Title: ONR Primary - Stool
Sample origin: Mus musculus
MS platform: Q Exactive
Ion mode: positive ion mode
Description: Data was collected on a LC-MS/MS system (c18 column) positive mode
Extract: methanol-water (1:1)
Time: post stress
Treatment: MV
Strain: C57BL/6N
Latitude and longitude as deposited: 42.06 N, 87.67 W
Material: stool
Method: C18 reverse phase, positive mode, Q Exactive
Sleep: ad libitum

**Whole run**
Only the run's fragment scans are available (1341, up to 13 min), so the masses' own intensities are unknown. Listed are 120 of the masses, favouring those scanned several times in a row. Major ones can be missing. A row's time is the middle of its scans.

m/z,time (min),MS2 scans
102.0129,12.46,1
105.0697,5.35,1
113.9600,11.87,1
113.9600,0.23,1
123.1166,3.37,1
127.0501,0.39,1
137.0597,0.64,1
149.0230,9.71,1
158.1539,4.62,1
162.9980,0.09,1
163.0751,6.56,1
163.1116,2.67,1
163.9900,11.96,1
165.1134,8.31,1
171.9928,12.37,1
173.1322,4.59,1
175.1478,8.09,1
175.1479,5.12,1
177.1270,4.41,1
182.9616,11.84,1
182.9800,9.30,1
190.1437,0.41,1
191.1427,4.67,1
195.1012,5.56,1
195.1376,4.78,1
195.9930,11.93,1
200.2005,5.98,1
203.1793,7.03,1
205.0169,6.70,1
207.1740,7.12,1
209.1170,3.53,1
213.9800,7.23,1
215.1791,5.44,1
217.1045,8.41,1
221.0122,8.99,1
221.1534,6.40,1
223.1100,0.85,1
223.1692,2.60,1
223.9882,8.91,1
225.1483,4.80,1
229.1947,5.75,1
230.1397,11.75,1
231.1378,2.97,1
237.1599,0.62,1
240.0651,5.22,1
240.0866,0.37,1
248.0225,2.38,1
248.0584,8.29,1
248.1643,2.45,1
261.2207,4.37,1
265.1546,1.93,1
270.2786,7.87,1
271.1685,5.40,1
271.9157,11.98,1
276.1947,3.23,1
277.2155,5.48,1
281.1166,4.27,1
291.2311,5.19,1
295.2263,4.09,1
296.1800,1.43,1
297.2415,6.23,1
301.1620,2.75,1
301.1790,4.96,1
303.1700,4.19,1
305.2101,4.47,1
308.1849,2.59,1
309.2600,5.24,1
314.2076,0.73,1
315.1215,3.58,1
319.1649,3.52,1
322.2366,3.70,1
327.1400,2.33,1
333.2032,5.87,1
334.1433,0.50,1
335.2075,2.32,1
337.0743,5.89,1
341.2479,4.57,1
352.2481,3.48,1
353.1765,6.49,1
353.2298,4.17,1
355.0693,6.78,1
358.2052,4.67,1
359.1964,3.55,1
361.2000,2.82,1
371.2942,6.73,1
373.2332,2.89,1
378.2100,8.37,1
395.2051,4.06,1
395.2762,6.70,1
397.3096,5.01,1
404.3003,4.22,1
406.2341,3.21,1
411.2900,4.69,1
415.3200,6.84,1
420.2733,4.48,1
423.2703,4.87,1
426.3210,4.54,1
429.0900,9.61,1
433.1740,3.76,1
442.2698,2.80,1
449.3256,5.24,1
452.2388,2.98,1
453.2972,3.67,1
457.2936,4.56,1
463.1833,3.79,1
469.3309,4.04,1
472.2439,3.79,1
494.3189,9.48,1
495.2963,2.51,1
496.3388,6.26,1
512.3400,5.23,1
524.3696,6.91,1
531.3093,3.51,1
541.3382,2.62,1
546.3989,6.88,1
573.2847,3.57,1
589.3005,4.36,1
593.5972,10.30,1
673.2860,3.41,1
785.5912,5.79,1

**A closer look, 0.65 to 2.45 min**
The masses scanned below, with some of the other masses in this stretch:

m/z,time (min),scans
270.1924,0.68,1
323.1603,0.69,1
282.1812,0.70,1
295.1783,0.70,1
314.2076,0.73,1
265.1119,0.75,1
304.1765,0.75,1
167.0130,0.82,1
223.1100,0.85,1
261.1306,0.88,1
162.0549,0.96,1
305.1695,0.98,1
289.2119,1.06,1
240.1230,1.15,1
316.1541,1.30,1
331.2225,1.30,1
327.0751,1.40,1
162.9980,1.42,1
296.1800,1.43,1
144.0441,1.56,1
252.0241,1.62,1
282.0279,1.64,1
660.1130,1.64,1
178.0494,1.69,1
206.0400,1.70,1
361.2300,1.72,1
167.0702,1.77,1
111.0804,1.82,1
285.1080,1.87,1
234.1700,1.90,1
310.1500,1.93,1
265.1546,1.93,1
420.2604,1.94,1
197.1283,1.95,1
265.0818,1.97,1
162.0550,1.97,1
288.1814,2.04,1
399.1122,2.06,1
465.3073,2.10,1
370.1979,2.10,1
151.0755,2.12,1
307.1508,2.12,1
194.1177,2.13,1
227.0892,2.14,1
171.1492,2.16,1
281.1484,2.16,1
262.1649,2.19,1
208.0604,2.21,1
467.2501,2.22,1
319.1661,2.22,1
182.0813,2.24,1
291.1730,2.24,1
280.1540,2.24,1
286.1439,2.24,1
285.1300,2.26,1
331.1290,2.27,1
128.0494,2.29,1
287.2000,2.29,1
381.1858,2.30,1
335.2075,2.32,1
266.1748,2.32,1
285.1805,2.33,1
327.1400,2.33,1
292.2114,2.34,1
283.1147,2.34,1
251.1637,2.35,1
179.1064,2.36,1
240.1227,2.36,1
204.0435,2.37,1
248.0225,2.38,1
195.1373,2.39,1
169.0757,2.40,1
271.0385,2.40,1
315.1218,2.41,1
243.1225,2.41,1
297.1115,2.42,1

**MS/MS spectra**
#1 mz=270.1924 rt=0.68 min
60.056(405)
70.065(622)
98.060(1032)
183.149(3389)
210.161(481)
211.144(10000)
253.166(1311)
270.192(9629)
[M+H]+ of C12H23N5O2; a weak lead is cyclo(L-Leu-Arg), CC(C)CC1NC(=O)C(CCCNC(=N)N)NC1=O or something close to it. (p = 0.51). Likely class: Carboxylic acids and derivatives.
Annotated peaks:
  270.192 precursor
  253.166 C12H21N4O2+ (loss of NH3)
  211.144 C11H19N2O2+ (loss of CH5N3)
  210.161 C11H20N3O+ (loss of CH4N2O)
  183.149 C10H19N2O+ (loss of C2H5N3O)
  98.060 C5H8NO+
  70.065 C4H8N+
Candidates for C12H23N5O2 [M+H]+, with the chance of each:
  cyclo(L-Leu-Arg), CC(C)CC1NC(=O)C(CCCNC(=N)N)NC1=O (36%)
  CCC(C)C1NC(=O)C(CCCNC(=N)N)NC1=O (in silico) (8%)
  something else (56%)

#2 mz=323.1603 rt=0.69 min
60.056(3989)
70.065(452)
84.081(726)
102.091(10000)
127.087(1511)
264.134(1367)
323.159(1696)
By mass alone: 127.087 C6H11N2O+, 102.091 C5H12NO+, 84.081 C5H10N+. No confident formula. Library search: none.

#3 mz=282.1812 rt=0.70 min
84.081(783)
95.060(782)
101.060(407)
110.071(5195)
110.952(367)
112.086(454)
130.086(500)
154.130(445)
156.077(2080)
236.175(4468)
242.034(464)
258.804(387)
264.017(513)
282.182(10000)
Likely 3-(1H-imidazol-5-yl)-2-(octanoylamino)propanoic acid, CCCCCCCC(=O)NC(Cc1cnc[nH]1)C(=O)O or a close isomer (C14H23N3O3, [M+H]+). (p = 0.80). Likely class: Carboxylic acids and derivatives.
Annotated peaks:
  282.182 precursor
  236.175 C13H22N3O+ (loss of CH2O2)
  156.077 C6H10N3O2+
  130.086 C6H12NO2+
  112.086 C5H10N3+
  110.071 C5H8N3+
  101.060 C5H9O2+
  95.060 C5H7N2+
  84.081 C5H10N+
Candidates for C14H23N3O3 [M+H]+, with the chance of each:
  3-(1H-imidazol-5-yl)-2-(octanoylamino)propanoic acid, CCCCCCCC(=O)NC(Cc1cnc[nH]1)C(=O)O (21%)
  something else (79%)

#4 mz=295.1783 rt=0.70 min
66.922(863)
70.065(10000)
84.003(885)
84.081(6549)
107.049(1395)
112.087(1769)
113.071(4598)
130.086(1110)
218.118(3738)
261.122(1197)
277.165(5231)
By mass alone: 130.086 C6H12NO2+, 113.071 C5H9N2O+, 107.049 C7H7O+, 84.081 C5H10N+, 70.065 C4H8N+. Commonly read as 84.081 (lysine or pipecolate immonium), 70.065 (proline immonium), though other structures fit. No confident formula. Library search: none.

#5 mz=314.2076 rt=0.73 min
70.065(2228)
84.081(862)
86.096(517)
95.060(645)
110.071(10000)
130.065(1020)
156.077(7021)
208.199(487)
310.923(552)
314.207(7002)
Ion C15H28N3O4+, likely [M+H]+ of C15H27N3O4; structure open. A better scan would help confirm this. (p = 0.73).
Annotated peaks:
  314.207 precursor
  156.077 C6H10N3O2+
  130.065 C9H8N+
  110.071 C5H8N3+
  95.060 C5H7N2+
  86.096 C5H12N+
  84.081 C5H10N+
  70.065 C4H8N+

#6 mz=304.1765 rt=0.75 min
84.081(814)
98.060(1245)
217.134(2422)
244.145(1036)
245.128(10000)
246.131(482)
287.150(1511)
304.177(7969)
Likely N=C(N)NCCCC1NC(=O)C(Cc2ccccc2)NC1=O or a close isomer (C15H21N5O2, [M+H]+). (p = 0.74). Likely class: Carboxylic acids and derivatives.
Annotated peaks:
  304.177 precursor
  287.150 C15H19N4O2+ (loss of NH3)
  245.128 C14H17N2O2+ (loss of CH5N3)
  217.134 C13H17N2O+ (loss of C2H5N3O)
  98.060 C5H8NO+
  84.081 C5H10N+

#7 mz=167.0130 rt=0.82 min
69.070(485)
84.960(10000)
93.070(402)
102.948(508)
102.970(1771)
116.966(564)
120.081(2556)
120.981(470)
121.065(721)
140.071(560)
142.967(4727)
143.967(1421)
Likely calcium adduct ion: CaC5H7N2O2+. (p = 0.86)

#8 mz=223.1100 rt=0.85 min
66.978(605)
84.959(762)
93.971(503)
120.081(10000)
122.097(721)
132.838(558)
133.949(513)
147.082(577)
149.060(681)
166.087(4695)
By mass alone: 166.087 C9H12NO2+. No confident formula. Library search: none.

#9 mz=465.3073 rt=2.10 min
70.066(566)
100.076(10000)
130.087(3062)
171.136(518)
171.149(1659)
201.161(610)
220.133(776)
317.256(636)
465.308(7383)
Ion C24H41N4O5+, likely [M+H]+ of C24H40N4O5; structure open. A better scan would help confirm this. (p = 0.70).
Annotated peaks:
  465.308 precursor
  220.133 C13H18NO2+
  171.149 C9H19N2O+
  130.087 C6H12NO2+
  100.076 C5H10NO+
  70.066 C4H8N+

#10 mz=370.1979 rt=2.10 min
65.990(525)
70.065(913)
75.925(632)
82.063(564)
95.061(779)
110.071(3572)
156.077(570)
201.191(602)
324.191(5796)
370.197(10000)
Ion C17H28N3O6+, likely [M+H]+ of C17H27N3O6; structure open. (p = 0.86).
Annotated peaks:
  370.197 precursor
  324.191 C16H26N3O4+ (loss of CH2O2)
  156.077 C6H10N3O2+
  110.071 C5H8N3+
  95.061 C5H7N2+
  70.065 C4H8N+
Candidates for C17H27N3O6 [M+H]+, with the chance of each:
  O=C(O)CCCCCCCCC(O)C(=O)NC(Cc1cnc[nH]1)C(=O)O (in silico) (9%)
  O=C(O)CCCCCCCC(O)CC(=O)NC(Cc1cnc[nH]1)C(=O)O (in silico) (5%)
  something else (86%)

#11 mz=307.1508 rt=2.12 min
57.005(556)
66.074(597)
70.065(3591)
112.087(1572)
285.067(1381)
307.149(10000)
Best ion formula, uncertain: C13H19N6O3+. (p = 0.51).
Annotated peaks:
  307.149 precursor
  112.087 C5H10N3+
  70.065 C4H8N+

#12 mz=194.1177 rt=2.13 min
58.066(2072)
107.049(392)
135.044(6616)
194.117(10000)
Ion C11H16NO2+, likely [M]+ of C11H16NO2; structure open. (p = 0.88).
Annotated peaks:
  194.117 precursor
  135.044 C8H7O2+ (loss of C3H9N)
  107.049 C7H7O+ (loss of C4H9NO)
  58.066 C3H8N+
Candidates for C11H16NO2 [M]+, with the chance of each:
  (4-carboxyphenyl)methyl-trimethylazanium, C[N+](C)(C)Cc1ccc(C(=O)O)cc1 (50%)
  (3-carboxyphenyl)methyl-trimethylazanium, C[N+](C)(C)Cc1cccc(C(=O)O)c1 (6%)
  something else (44%)

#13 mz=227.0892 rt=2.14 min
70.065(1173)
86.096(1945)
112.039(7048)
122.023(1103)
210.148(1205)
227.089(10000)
By mass alone: 70.065 C4H8N+. Commonly read as 70.065 (proline immonium), though other structures fit. No confident formula. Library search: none.

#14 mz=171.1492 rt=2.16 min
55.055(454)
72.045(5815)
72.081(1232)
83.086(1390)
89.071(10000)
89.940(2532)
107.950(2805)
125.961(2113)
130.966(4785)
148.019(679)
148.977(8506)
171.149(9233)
[M+H]+ of C9H18N2O; best candidate, uncertain: 3-Cyclohexyl-1,1-dimethylurea, CN(C)C(=O)NC1CCCCC1.

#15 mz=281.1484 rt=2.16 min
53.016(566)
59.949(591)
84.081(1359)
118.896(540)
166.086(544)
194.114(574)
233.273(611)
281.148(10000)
Best ion formula, uncertain: C14H21N2O4+. A better scan would help confirm this.

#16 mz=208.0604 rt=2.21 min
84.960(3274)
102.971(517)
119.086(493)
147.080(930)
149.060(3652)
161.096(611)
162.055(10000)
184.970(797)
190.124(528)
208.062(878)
Likely calcium adduct ion: CaC4H14N3O4+. (p = 0.60)

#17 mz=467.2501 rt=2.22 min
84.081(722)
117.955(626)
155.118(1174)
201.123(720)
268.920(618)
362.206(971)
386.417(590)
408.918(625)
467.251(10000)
Ion C22H35N4O7+, likely [M+H]+ of C22H34N4O7; structure open. A better scan would help confirm this. (p = 0.71).
Annotated peaks:
  467.251 precursor
  362.206 C19H28N3O4+
  201.123 C9H17N2O3+
  155.118 C8H15N2O+
  84.081 C5H10N+

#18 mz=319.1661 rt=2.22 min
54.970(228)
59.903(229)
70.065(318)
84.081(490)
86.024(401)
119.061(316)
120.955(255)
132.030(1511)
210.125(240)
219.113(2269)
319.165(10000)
Best ion formula, uncertain: C17H23N2O4+. (p = 0.67).
Annotated peaks:
  319.165 precursor
  219.113 C12H15N2O2+
  210.125 C12H18O3+•
  132.030 C4H6NO4+
  119.061 C7H7N2+
  86.024 C3H4NO2+
  84.081 C5H10N+
  70.065 C4H8N+

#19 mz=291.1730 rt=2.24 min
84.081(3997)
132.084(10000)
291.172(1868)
Ion C13H27N2O3S+, likely [M+H]+ of C13H26N2O3S; structure open. A better scan would help confirm this. (p = 0.91).
Annotated peaks:
  291.172 precursor
  132.084 C6H14NS+
  84.081 C5H10N+

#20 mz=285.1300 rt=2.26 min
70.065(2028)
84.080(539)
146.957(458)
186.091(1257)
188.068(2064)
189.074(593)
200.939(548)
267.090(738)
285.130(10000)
By mass alone: 84.080 C5H10N+, 70.065 C4H8N+. Commonly read as 84.080 (lysine or pipecolate immonium), 70.065 (proline immonium), though other structures fit. No confident formula. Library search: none.

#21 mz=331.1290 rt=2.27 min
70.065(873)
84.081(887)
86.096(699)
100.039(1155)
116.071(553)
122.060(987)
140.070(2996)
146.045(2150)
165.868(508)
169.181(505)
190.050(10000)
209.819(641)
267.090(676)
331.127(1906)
By mass alone: 146.045 C5H8NO4+, 140.070 C7H10NO2+, 122.060 C7H8NO+, 116.071 C5H10NO2+, 100.039 C4H6NO2+, 86.096 C5H12N+, 84.081 C5H10N+, 70.065 C4H8N+. Formula candidates: C17H19N2O5+, score 0.39. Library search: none.

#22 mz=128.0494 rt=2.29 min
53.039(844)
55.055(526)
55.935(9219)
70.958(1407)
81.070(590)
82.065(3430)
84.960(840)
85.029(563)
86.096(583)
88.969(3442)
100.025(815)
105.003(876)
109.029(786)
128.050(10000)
Ion formula C9H6N+; adduct and structure open. Another ion of the same compound would help confirm this.

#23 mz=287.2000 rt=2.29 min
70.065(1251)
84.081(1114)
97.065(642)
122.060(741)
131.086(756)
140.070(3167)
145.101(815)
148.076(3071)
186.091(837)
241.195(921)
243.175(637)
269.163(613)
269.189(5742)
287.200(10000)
Mass differences fit H2O to 269.189, CH2O2 to 241.195. By mass alone: 145.101 C11H13+, 131.086 C10H11+, 97.065 C6H9O+, 84.081 C5H10N+, 70.065 C4H8N+. Commonly read as 84.081 (lysine or pipecolate immonium), 70.065 (proline immonium), though other structures fit. No confident formula. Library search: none.

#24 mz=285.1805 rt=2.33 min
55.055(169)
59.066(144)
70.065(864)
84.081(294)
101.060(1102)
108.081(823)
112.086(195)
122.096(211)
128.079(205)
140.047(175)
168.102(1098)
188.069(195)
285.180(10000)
Best ion formula, uncertain: C14H25N2O4+. (p = 0.58).
Annotated peaks:
  285.180 precursor
  168.102 C9H14NO2+
  140.047 C7H8O3+•
  122.096 C8H12N+
  108.081 C7H10N+
  101.060 C5H9O2+
  84.081 C5H10N+
  70.065 C4H8N+
  55.055 C4H7+
Candidates for C14H24N2O4 [M+H]+, with the chance of each:
  O=C(O)CCCCN=CCCC=NCCCCC(=O)O (in silico) (13%)
  something else (87%)

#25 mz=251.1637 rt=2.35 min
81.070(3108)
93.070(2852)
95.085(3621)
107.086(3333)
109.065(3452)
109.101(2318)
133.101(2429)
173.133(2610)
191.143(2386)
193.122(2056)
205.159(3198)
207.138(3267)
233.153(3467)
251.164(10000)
Mass differences fit H2O to 233.153, CH2O2 to 205.159, C2H4O2 to 191.143. By mass alone: 173.133 C13H17+, 133.101 C10H13+, 109.101 C8H13+, 109.065 C7H9O+, 107.086 C8H11+, 95.085 C7H11+, 93.070 C7H9+, 81.070 C6H9+. No confident formula. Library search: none.

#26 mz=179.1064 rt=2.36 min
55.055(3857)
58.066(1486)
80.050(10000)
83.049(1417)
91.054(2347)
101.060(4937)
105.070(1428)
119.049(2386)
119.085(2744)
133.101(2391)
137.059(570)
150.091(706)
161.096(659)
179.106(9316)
Ion C11H15O2+, likely [M+H]+ of C11H14O2; structure open. (p = 0.71).
Annotated peaks:
  179.106 precursor
  161.096 C11H13O+ (loss of H2O)
  137.059 C8H9O2+ (loss of C3H6)
  133.101 C10H13+ (loss of CH2O2)
  119.085 C9H11+ (loss of C2H4O2)
  119.049 C8H7O+ (loss of C3H8O)
  105.070 C8H9+ (loss of C3H6O2)
  101.060 C5H9O2+ (loss of C6H6)
  91.054 C7H7+ (loss of C4H8O2)
  83.049 C5H7O+ (loss of C6H8O)
  55.055 C4H7+

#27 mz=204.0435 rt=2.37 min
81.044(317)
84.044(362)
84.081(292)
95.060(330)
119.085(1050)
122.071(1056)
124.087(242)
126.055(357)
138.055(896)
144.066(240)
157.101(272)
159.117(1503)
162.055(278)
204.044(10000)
Best ion formula, uncertain: C6H10N3O3S+. A better scan would help confirm this.

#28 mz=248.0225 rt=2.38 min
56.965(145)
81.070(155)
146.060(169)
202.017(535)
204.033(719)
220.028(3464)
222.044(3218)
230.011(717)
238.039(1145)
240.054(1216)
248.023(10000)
Likely calcium adduct ion: CaC10H10NO4+. (p = 0.82)

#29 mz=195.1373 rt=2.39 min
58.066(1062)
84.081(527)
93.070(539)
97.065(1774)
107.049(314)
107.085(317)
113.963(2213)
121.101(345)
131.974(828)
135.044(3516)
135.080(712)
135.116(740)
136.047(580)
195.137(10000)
Mass differences fit C2H4O2 to 135.116. By mass alone: 135.116 C10H15+, 135.080 C9H11O+, 121.101 C9H13+, 107.085 C8H11+, 107.049 C7H7O+, 97.065 C6H9O+, 93.070 C7H9+, 58.066 C3H8N+. No confident formula. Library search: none.

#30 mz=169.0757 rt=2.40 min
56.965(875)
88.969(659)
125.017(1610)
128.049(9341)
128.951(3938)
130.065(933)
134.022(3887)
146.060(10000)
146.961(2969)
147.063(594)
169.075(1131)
Likely calcium adduct ion: CaC5H13N4+. (p = 0.74)

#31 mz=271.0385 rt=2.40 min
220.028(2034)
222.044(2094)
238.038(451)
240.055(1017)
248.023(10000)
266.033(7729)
Reads as metal adduct ion. (p = 0.66)

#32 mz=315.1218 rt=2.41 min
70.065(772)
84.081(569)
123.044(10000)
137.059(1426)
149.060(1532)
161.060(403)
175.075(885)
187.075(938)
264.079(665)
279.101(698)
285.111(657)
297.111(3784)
Ion C18H19O5+, likely [M+H]+ of C18H18O5; structure open. (p = 0.75).
Annotated peaks:
  297.111 C18H17O4+ (loss of H2O)
  285.111 C17H17O4+ (loss of CH2O)
  279.101 C18H15O3+ (loss of 2 H2O)
  187.075 C12H11O2+
  175.075 C11H11O2+
  161.060 C10H9O2+
  149.060 C9H9O2+
  137.059 C8H9O2+
  123.044 C7H7O2+

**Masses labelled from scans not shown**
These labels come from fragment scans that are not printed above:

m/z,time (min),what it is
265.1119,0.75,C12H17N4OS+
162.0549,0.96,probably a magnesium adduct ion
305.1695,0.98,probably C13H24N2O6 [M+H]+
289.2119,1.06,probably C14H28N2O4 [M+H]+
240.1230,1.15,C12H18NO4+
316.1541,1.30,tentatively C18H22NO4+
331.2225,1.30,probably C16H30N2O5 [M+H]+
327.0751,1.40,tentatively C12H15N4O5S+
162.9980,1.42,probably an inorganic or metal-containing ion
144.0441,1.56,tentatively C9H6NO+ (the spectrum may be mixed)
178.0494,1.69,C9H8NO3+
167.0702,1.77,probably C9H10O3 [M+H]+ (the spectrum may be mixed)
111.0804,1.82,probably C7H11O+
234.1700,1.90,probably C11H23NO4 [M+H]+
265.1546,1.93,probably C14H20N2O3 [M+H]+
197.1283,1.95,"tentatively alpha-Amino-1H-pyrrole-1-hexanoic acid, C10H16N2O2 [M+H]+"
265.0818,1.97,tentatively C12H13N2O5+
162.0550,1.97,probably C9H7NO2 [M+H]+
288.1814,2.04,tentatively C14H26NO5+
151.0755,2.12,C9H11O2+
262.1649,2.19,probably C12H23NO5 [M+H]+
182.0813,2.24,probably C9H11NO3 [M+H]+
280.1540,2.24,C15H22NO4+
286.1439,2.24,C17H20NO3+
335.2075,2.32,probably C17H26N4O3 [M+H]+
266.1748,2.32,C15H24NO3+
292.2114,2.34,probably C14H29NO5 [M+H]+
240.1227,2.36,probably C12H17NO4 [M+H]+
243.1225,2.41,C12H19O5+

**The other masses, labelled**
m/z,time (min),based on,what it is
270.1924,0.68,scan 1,"tentatively cyclo(L-Leu-Arg) or an isomer, C12H23N5O2 [M+H]+"
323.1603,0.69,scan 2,no label
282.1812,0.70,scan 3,"likely 3-(1H-imidazol-5-yl)-2-(octanoylamino)propanoic acid or an isomer, C14H23N3O3 [M+H]+"
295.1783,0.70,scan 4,no label
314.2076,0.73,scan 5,probably C15H27N3O4 [M+H]+
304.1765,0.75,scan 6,"likely N=C(N)NCCCC1NC(=O)C(Cc2ccccc2)NC1=O or an isomer, C15H21N5O2 [M+H]+"
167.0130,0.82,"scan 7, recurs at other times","probably a calcium adduct ion (perhaps background, or a peak's tail)"
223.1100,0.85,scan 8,no label
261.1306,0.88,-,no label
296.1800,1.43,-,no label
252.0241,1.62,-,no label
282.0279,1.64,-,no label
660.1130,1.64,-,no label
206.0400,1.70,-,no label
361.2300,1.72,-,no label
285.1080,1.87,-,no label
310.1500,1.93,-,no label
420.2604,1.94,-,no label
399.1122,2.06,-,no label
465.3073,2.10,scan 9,probably C24H40N4O5 [M+H]+
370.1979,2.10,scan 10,probably C17H27N3O6 [M+H]+
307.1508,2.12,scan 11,tentatively C13H19N6O3+
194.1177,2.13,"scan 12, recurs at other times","probably C11H16NO2 [M]+ (perhaps background, or a peak's tail)"
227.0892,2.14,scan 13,no label
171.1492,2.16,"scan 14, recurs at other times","tentatively 3-Cyclohexyl-1,1-dimethylurea, C9H18N2O [M+H]+ (perhaps background, or a peak's tail)"
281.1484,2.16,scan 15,tentatively C14H21N2O4+
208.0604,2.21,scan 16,probably a calcium adduct ion
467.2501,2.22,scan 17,probably C22H34N4O7 [M+H]+
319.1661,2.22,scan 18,tentatively C17H23N2O4+
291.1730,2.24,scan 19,probably C13H26N2O3S [M+H]+
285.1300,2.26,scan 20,no label
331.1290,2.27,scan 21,no label
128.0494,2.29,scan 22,probably C9H6N+
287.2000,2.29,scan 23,no label
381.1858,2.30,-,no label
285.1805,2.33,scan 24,tentatively C14H25N2O4+
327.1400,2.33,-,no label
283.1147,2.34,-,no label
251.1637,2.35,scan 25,no label
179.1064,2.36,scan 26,probably C11H14O2 [M+H]+
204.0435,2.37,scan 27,tentatively C6H10N3O3S+
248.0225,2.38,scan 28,probably a calcium adduct ion
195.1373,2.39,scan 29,no label
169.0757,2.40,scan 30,probably a calcium adduct ion
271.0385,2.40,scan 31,probably a metal adduct ion
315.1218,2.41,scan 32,probably C18H18O5 [M+H]+
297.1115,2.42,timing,probably [M+H-H2O]+ of the molecule that gives 315.1218 (C18H18O5)

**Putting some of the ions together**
- At 2.41 min, 2 masses probably come from one molecule, C18H18O5: 315.1218 [M+H]+ and 297.1115 [M+H-H2O]+.